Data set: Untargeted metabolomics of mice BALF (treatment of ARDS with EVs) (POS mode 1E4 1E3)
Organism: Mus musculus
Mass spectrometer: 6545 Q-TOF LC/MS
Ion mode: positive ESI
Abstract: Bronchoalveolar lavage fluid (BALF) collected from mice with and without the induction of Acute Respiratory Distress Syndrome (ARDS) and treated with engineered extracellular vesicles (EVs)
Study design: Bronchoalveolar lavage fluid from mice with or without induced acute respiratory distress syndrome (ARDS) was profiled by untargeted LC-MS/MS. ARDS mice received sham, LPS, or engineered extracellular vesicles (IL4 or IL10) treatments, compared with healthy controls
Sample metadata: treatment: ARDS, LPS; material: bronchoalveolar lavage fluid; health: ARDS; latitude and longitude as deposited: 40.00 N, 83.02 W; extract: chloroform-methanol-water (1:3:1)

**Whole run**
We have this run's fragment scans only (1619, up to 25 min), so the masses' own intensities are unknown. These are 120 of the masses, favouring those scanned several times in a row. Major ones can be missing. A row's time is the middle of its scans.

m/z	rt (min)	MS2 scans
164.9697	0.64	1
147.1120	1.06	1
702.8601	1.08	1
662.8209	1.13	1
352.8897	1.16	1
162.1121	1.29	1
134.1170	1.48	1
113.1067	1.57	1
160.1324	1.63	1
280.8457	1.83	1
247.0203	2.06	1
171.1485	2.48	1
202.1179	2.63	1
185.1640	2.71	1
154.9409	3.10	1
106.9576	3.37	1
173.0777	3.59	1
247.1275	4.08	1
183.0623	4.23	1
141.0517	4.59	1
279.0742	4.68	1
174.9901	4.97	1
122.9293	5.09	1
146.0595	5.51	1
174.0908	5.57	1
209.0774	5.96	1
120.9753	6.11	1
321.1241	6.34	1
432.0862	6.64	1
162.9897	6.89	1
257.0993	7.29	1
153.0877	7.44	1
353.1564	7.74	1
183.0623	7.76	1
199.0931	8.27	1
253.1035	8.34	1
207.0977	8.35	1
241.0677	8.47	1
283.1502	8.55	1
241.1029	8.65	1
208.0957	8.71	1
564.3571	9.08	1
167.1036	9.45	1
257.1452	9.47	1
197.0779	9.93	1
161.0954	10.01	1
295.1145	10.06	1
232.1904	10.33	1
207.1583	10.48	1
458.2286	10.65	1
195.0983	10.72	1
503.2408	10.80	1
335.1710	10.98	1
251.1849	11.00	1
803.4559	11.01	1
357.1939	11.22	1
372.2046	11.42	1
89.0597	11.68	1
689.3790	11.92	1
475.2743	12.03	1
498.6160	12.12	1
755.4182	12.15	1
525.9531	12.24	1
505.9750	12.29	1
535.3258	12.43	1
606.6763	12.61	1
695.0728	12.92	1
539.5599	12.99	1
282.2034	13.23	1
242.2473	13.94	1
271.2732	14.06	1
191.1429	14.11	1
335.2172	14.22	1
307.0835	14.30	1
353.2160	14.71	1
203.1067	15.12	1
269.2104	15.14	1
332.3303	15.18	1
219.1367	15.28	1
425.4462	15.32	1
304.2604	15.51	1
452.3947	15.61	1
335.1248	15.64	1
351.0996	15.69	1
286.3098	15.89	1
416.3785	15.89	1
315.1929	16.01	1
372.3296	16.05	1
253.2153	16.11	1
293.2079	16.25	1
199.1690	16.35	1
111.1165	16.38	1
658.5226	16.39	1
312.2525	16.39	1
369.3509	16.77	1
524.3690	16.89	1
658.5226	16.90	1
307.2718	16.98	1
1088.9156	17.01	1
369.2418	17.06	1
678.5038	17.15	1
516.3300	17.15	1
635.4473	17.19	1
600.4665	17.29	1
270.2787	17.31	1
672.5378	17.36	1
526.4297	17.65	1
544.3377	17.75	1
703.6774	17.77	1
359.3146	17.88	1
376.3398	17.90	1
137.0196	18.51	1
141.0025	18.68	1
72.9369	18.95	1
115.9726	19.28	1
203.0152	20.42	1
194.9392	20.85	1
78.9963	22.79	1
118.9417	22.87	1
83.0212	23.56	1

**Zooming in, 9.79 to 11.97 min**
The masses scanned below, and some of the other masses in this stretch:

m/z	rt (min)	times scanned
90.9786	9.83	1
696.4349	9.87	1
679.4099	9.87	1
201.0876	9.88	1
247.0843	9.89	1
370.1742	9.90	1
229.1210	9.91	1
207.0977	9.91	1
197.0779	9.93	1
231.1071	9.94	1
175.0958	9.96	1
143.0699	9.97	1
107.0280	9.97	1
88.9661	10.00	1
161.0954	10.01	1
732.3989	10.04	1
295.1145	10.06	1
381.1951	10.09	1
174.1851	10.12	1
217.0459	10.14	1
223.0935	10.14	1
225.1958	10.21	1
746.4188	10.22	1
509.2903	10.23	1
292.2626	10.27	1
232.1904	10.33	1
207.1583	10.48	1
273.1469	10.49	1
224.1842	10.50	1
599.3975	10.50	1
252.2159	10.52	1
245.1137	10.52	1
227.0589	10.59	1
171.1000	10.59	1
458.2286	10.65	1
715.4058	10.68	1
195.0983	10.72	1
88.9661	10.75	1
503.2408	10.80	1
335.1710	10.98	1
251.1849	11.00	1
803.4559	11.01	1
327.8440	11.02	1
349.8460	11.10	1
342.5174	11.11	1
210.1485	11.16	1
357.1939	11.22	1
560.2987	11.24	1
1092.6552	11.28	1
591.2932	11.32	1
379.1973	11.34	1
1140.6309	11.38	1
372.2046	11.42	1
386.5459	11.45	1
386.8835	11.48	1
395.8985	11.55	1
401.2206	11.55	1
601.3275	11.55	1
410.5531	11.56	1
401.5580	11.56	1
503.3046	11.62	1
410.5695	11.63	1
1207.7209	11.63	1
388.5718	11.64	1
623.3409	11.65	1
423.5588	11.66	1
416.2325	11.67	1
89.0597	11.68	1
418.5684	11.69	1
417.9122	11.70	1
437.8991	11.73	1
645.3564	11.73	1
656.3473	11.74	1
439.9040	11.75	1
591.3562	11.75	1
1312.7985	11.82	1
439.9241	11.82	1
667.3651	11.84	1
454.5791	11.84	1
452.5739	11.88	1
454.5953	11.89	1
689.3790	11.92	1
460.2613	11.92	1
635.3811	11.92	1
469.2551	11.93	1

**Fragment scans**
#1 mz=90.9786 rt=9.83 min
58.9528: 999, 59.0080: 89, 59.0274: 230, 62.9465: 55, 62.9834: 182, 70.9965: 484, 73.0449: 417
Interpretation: Reads as salt cluster ion.

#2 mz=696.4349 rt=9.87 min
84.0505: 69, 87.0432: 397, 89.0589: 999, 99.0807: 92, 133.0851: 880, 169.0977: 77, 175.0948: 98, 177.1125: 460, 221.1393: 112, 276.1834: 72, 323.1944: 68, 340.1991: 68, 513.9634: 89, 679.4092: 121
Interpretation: Composition C30H66NO16+; not identified further. Class: Organooxygen compounds.

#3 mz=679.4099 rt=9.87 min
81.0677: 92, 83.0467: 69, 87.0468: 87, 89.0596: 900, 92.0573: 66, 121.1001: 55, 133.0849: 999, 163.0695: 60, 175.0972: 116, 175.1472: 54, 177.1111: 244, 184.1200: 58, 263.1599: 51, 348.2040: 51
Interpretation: [M+H]+ of C30H62O16: HO-PEG15-OH, OCCOCCOCCOCCOCCOCCOCCOCCOCCOCCOCCOCCOCCOCCOCCO.
Chance of each structure for C30H62O16 [M+H]+:
  0.94 HO-PEG15-OH, OCCOCCOCCOCCOCCOCCOCCOCCOCCOCCOCCOCCOCCOCCOCCO
  0.06 other

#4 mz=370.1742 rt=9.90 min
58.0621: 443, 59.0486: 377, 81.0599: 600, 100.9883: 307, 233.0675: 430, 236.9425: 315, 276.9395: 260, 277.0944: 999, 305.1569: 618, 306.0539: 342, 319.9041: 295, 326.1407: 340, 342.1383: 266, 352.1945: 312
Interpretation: Best ion formula, uncertain: C20H24N3O4+. Much of the strong signal is not assigned to this ion.

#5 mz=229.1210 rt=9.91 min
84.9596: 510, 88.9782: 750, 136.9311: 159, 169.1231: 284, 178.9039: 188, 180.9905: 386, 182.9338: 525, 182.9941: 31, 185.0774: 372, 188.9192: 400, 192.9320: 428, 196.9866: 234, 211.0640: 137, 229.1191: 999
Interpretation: Best ion formula, uncertain: C15H17O2+. A better scan would help confirm this. Much of the strong signal is not assigned to this ion.

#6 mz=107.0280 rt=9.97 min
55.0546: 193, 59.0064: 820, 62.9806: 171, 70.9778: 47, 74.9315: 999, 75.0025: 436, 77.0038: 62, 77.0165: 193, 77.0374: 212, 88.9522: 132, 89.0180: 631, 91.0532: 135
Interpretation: Mass differences fit H2O to 89.0180, CH2O to 77.0165, CH4O to 75.0025.

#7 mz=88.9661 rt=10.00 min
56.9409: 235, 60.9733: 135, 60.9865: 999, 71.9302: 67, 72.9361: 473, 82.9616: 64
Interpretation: Reads as inorganic or metal-containing ion.

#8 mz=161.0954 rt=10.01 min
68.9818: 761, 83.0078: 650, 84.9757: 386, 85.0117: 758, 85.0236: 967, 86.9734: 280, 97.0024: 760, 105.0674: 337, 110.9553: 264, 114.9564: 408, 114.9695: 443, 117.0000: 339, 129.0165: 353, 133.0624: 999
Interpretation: Best ion formula, uncertain: C11H13O+. Much of the strong signal is not assigned to this ion.

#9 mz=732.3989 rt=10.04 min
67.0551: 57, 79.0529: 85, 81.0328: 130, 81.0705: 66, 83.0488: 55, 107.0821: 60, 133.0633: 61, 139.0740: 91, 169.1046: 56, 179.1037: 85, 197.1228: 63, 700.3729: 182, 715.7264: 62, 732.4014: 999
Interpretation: Mass differences fit CH4O to 700.3729.

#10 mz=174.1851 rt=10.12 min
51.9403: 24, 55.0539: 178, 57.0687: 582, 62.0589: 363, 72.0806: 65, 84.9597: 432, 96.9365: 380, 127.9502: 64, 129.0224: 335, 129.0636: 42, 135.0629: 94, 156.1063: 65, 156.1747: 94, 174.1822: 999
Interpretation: Mass differences fit H2O to 156.1747.

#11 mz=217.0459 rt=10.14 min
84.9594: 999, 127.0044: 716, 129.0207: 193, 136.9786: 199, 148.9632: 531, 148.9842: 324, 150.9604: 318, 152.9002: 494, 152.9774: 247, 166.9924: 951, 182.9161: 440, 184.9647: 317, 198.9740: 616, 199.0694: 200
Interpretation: Mass differences fit C5H8 to 148.9842.

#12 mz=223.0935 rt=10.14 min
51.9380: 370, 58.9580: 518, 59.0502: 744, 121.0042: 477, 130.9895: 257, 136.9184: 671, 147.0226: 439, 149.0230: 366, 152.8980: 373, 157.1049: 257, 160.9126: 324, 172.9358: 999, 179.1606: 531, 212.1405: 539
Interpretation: Best ion formula, uncertain: C10H16NaO4+. A better scan would help confirm this. Much of the strong signal is not assigned to this ion.

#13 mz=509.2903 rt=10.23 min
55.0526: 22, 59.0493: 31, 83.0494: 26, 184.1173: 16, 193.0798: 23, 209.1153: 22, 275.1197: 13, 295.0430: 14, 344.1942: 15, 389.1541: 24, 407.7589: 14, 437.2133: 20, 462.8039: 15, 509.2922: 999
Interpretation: No confident match or formula.

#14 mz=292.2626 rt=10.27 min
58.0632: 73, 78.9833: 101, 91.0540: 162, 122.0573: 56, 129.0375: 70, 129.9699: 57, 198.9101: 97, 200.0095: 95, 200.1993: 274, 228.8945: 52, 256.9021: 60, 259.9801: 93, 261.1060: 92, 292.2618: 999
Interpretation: Best ion formula, uncertain: C19H34NO+.

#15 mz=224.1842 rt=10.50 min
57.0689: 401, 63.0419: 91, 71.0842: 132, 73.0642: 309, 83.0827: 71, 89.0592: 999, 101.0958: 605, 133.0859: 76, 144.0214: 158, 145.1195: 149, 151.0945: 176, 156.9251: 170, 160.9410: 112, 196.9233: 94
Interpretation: [M+NH4]+ of C10H22O4, probably Triethylene glycol monobutyl ether, CCCCOCCOCCOCCO. Class: Organooxygen compounds.
Chance of each structure for C10H22O4 [M+NH4]+:
  0.89 Triethylene glycol monobutyl ether, CCCCOCCOCCOCCO
  0.11 other

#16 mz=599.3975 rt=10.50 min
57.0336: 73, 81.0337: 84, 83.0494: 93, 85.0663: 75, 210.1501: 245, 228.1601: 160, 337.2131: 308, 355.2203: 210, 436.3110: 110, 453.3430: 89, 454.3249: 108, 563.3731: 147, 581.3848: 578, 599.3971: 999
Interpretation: Mass differences fit H2O to 581.3848, 2 H2O to 563.3731. Ion C30H55N4O8+, likely [M+H]+ of C30H54N4O8; structure open. A better scan would help confirm this.
Chance of each structure for C30H54N4O8 [M+H]+:
  0.11 O=C(O)CCCCC(=O)NCCCCCCNC(=O)CCCCC(=O)NCCCCCCNC(=O)CCCCC(=O)O (in silico)
  0.05 O=C(O)CCCCCNC(=O)CCCCCNC(=O)CCCCCNC(=O)CCCCCNC(=O)CCCCC(=O)O
  0.03 O=C(O)CCCCCNC(=O)CCCCCNC(=O)CCCCC(=O)NCCCCCC(=O)NCCCCCC(=O)O
  0.81 other

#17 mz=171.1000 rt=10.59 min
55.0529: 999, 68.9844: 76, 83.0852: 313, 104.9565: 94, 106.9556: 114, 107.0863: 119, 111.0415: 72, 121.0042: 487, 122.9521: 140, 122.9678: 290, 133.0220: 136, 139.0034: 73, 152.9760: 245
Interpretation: Composition C9H15O3+; not identified further. A better scan would help confirm this.

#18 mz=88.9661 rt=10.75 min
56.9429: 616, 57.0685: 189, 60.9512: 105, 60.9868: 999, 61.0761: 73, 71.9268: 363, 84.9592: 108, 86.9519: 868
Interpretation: Reads as inorganic or metal-containing ion.

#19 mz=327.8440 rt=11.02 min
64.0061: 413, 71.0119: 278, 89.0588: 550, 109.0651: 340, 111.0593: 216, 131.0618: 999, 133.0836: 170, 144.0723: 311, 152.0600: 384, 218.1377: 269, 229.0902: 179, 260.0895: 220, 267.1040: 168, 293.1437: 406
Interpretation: Not annotated.

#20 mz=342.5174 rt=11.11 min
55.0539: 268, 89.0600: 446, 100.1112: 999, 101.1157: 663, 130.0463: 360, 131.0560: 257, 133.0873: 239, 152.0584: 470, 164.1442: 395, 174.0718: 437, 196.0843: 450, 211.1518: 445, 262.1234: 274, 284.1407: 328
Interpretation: Not annotated.

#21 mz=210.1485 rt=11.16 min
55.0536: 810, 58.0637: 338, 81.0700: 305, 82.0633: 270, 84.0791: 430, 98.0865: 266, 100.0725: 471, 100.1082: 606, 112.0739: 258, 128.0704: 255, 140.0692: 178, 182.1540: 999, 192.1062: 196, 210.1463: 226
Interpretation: Composition C12H20NO2+; not identified further.

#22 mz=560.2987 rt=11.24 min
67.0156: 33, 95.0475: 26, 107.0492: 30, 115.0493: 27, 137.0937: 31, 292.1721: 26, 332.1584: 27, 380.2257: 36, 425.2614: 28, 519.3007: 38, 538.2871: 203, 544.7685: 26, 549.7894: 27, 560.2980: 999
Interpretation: No annotation.

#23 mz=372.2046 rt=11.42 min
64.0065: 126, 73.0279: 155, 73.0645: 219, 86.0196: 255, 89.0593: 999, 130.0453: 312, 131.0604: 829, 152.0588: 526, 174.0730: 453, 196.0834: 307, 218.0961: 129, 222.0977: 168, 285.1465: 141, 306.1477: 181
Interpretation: Unassigned.

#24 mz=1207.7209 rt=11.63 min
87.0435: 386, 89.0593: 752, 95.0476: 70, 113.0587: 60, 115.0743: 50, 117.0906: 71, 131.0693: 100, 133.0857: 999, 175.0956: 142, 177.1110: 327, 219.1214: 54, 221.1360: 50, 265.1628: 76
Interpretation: No annotation.

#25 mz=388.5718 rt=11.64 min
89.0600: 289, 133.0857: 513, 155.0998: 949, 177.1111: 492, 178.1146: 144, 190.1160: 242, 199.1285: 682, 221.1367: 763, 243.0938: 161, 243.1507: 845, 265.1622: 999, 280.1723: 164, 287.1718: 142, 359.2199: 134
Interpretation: No confident match or formula.

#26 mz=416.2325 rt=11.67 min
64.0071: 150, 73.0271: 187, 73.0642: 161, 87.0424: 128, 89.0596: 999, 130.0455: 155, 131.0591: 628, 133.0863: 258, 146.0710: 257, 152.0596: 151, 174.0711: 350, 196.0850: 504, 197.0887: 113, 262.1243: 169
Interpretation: Not annotated.

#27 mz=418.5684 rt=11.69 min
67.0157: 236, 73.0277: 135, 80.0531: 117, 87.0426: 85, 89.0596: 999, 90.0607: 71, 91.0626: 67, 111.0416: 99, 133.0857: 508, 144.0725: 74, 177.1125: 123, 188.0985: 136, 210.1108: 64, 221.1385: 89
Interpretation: Unassigned.

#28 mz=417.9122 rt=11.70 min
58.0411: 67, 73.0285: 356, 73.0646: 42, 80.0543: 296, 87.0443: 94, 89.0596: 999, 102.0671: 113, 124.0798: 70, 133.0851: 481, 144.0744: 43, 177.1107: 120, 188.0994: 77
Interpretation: No confident match or formula.

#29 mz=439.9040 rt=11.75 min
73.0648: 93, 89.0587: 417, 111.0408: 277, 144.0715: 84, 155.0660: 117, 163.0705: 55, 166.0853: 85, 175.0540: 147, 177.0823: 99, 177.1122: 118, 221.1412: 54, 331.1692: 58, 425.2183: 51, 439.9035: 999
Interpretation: Unassigned.

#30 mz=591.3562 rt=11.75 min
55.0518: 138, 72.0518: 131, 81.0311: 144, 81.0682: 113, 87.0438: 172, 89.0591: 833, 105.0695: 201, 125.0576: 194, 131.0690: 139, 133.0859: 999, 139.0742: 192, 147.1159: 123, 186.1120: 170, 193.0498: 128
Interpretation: [M+H]+ of C26H54O14: HO-PEG13-OH, OCCOCCOCCOCCOCCOCCOCCOCCOCCOCCOCCOCCOCCO. Class: Organooxygen compounds.
Chance of each structure for C26H54O14 [M+H]+:
  0.98 HO-PEG13-OH, OCCOCCOCCOCCOCCOCCOCCOCCOCCOCCOCCOCCOCCO
  0.02 other

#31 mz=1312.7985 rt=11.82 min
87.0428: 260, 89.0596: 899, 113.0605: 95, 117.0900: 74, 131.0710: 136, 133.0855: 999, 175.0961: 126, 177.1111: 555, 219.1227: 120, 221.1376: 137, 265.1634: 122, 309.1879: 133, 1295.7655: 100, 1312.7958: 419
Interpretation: Mass differences fit NH3 to 1295.7655. Tentatively OCCOCCOCCOCCOCCOCCOCCOCCOCCOCCOCCOCCOCCOCCOCCOCCOCCOCCOCCOCCOCCOCCOCCOCCOCCOCCOCCOCCOCCO (C58H118O30, [M+NH4]+).
Chance of each structure for C58H118O30 [M+NH4]+:
  0.51 OCCOCCOCCOCCOCCOCCOCCOCCOCCOCCOCCOCCOCCOCCOCCOCCOCCOCCOCCOCCOCCOCCOCCOCCOCCOCCOCCOCCOCCO
  0.49 other

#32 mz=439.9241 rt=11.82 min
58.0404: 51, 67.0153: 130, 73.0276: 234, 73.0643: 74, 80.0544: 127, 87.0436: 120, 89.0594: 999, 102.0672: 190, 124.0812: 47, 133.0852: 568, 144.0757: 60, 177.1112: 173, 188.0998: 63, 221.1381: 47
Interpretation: No confident match or formula.

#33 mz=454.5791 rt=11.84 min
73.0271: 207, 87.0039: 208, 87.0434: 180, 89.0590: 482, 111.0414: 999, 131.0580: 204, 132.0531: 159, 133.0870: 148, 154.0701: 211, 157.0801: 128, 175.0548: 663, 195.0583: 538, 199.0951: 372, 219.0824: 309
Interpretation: Unassigned.

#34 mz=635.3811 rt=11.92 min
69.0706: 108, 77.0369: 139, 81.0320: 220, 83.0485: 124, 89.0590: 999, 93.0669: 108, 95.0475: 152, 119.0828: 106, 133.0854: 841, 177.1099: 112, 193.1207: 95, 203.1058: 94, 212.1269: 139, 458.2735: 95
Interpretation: [M+H]+ of C28H58O15, probably HO-PEG14-OH, OCCOCCOCCOCCOCCOCCOCCOCCOCCOCCOCCOCCOCCOCCO. Class: Organooxygen compounds.
Chance of each structure for C28H58O15 [M+H]+:
  0.85 HO-PEG14-OH, OCCOCCOCCOCCOCCOCCOCCOCCOCCOCCOCCOCCOCCOCCO
  0.15 other

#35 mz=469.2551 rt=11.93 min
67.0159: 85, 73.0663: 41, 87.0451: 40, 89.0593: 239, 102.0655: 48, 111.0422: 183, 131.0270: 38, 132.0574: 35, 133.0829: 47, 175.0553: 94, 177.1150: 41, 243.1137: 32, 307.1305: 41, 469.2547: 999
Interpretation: Not annotated.

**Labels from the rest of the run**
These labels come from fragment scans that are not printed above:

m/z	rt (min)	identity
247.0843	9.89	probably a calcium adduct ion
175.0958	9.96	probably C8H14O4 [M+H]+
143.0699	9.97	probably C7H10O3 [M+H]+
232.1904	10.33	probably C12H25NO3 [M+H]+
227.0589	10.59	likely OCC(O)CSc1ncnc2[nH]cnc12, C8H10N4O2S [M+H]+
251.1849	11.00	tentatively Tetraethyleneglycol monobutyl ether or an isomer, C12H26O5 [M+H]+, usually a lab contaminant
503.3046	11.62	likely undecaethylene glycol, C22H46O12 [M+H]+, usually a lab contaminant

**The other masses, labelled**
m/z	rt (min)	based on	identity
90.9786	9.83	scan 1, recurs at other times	probably a salt cluster ion (perhaps background, or a peak's tail)
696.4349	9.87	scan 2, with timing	probably [M+NH4]+ of the molecule that gives 679.4099 (HO-PEG15-OH), usually a lab contaminant
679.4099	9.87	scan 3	HO-PEG15-OH, C30H62O16 [M+H]+, usually a lab contaminant
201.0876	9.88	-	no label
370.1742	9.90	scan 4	tentatively C20H24N3O4+ (the spectrum may be mixed)
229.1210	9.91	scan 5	tentatively C15H17O2+ (the spectrum may be mixed)
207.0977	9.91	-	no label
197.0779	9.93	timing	probably [M+Na]+ of the molecule that gives 175.0958 (C8H14O4)
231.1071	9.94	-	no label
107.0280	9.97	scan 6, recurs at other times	no label (perhaps background, or a peak's tail)
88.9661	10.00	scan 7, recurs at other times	probably an inorganic or metal-containing ion (perhaps background, or a peak's tail)
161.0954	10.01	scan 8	tentatively C11H13O+ (the spectrum may be mixed)
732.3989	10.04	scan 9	no label
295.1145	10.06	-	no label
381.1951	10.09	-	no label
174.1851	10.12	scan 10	no label
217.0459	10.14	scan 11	no label
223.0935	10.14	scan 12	tentatively C10H16NaO4+ (the spectrum may be mixed)
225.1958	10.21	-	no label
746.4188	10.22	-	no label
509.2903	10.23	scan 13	no label
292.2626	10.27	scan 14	tentatively C19H34NO+
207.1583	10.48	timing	probably [M+H]+ of the molecule that gives 224.1842 (likely Triethylene glycol monobutyl ether), usually a lab contaminant
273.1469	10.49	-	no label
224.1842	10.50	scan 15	likely Triethylene glycol monobutyl ether, C10H22O4 [M+NH4]+, usually a lab contaminant
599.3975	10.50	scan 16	probably C30H54N4O8 [M+H]+
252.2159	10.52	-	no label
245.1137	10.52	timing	probably [M+K]+ of the molecule that gives 224.1842 (likely Triethylene glycol monobutyl ether), usually a lab contaminant
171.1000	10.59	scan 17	probably C9H15O3+
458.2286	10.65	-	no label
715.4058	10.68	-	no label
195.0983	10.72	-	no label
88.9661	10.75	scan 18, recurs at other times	probably an inorganic or metal-containing ion (perhaps background, or a peak's tail)
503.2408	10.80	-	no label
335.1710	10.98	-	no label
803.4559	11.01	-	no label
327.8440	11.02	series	probably an ethoxylated polymer, in a series with steps of C2H4O
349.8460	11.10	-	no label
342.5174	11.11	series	probably an ethoxylated polymer, in a series with steps of C2H4O
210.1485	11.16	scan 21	C12H20NO2+
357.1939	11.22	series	probably an ethoxylated polymer, in a series with steps of C2H4O
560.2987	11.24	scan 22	no label
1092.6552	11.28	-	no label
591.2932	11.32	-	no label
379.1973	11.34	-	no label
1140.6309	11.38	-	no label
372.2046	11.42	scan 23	no label
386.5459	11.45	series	probably an ethoxylated polymer, in a series with steps of C2H4O
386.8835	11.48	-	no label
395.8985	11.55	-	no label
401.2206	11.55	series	probably an ethoxylated polymer, in a series with steps of C2H4O
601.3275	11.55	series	probably an ethoxylated polymer, in a series with steps of C2H4O
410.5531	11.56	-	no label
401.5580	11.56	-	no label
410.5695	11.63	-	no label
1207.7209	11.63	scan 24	no label
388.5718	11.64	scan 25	no label
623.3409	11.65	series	probably an ethoxylated polymer, in a series with steps of C2H4O
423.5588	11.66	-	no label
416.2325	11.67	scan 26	no label
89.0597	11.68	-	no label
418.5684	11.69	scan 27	no label
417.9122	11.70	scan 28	no label
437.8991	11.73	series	probably an ethoxylated polymer, in a series with steps of C2H4O
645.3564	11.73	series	probably an ethoxylated polymer, in a series with steps of C2H4O
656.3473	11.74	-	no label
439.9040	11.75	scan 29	no label
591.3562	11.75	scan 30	HO-PEG13-OH, C26H54O14 [M+H]+, usually a lab contaminant
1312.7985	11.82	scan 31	tentatively OCCOCCOCCOCCOCCOCCOCCOCCOCCOCCOCCOCCOCCOCCOCCOCCOCCOCCOCCOCCOCCOCCOCCOCCOCCOCCOCCOCCOCCO, C58H118O30 [M+NH4]+, usually a lab contaminant
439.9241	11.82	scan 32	no label
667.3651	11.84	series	probably an ethoxylated polymer, in a series with steps of C2H4O
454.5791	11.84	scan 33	no label
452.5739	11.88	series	probably an ethoxylated polymer, in a series with steps of C2H4O
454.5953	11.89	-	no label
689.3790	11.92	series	probably an ethoxylated polymer, in a series with steps of C2H4O
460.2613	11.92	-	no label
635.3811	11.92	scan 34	likely HO-PEG14-OH, C28H58O15 [M+H]+, usually a lab contaminant
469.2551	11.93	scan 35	no label

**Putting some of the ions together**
- At 9.87 min, 2 masses probably come from one molecule, HO-PEG15-OH (C30H62O16), usually a lab contaminant: 679.4099 [M+H]+ and 696.4349 [M+NH4]+.
- At 9.96 min, 2 masses probably come from one molecule, C8H14O4: 175.0958 [M+H]+ and 197.0779 [M+Na]+.
- At 10.50 min, 3 masses probably come from one molecule, likely Triethylene glycol monobutyl ether (C10H22O4), usually a lab contaminant: 224.1842 [M+NH4]+, 207.1583 [M+H]+ and 245.1137 [M+K]+.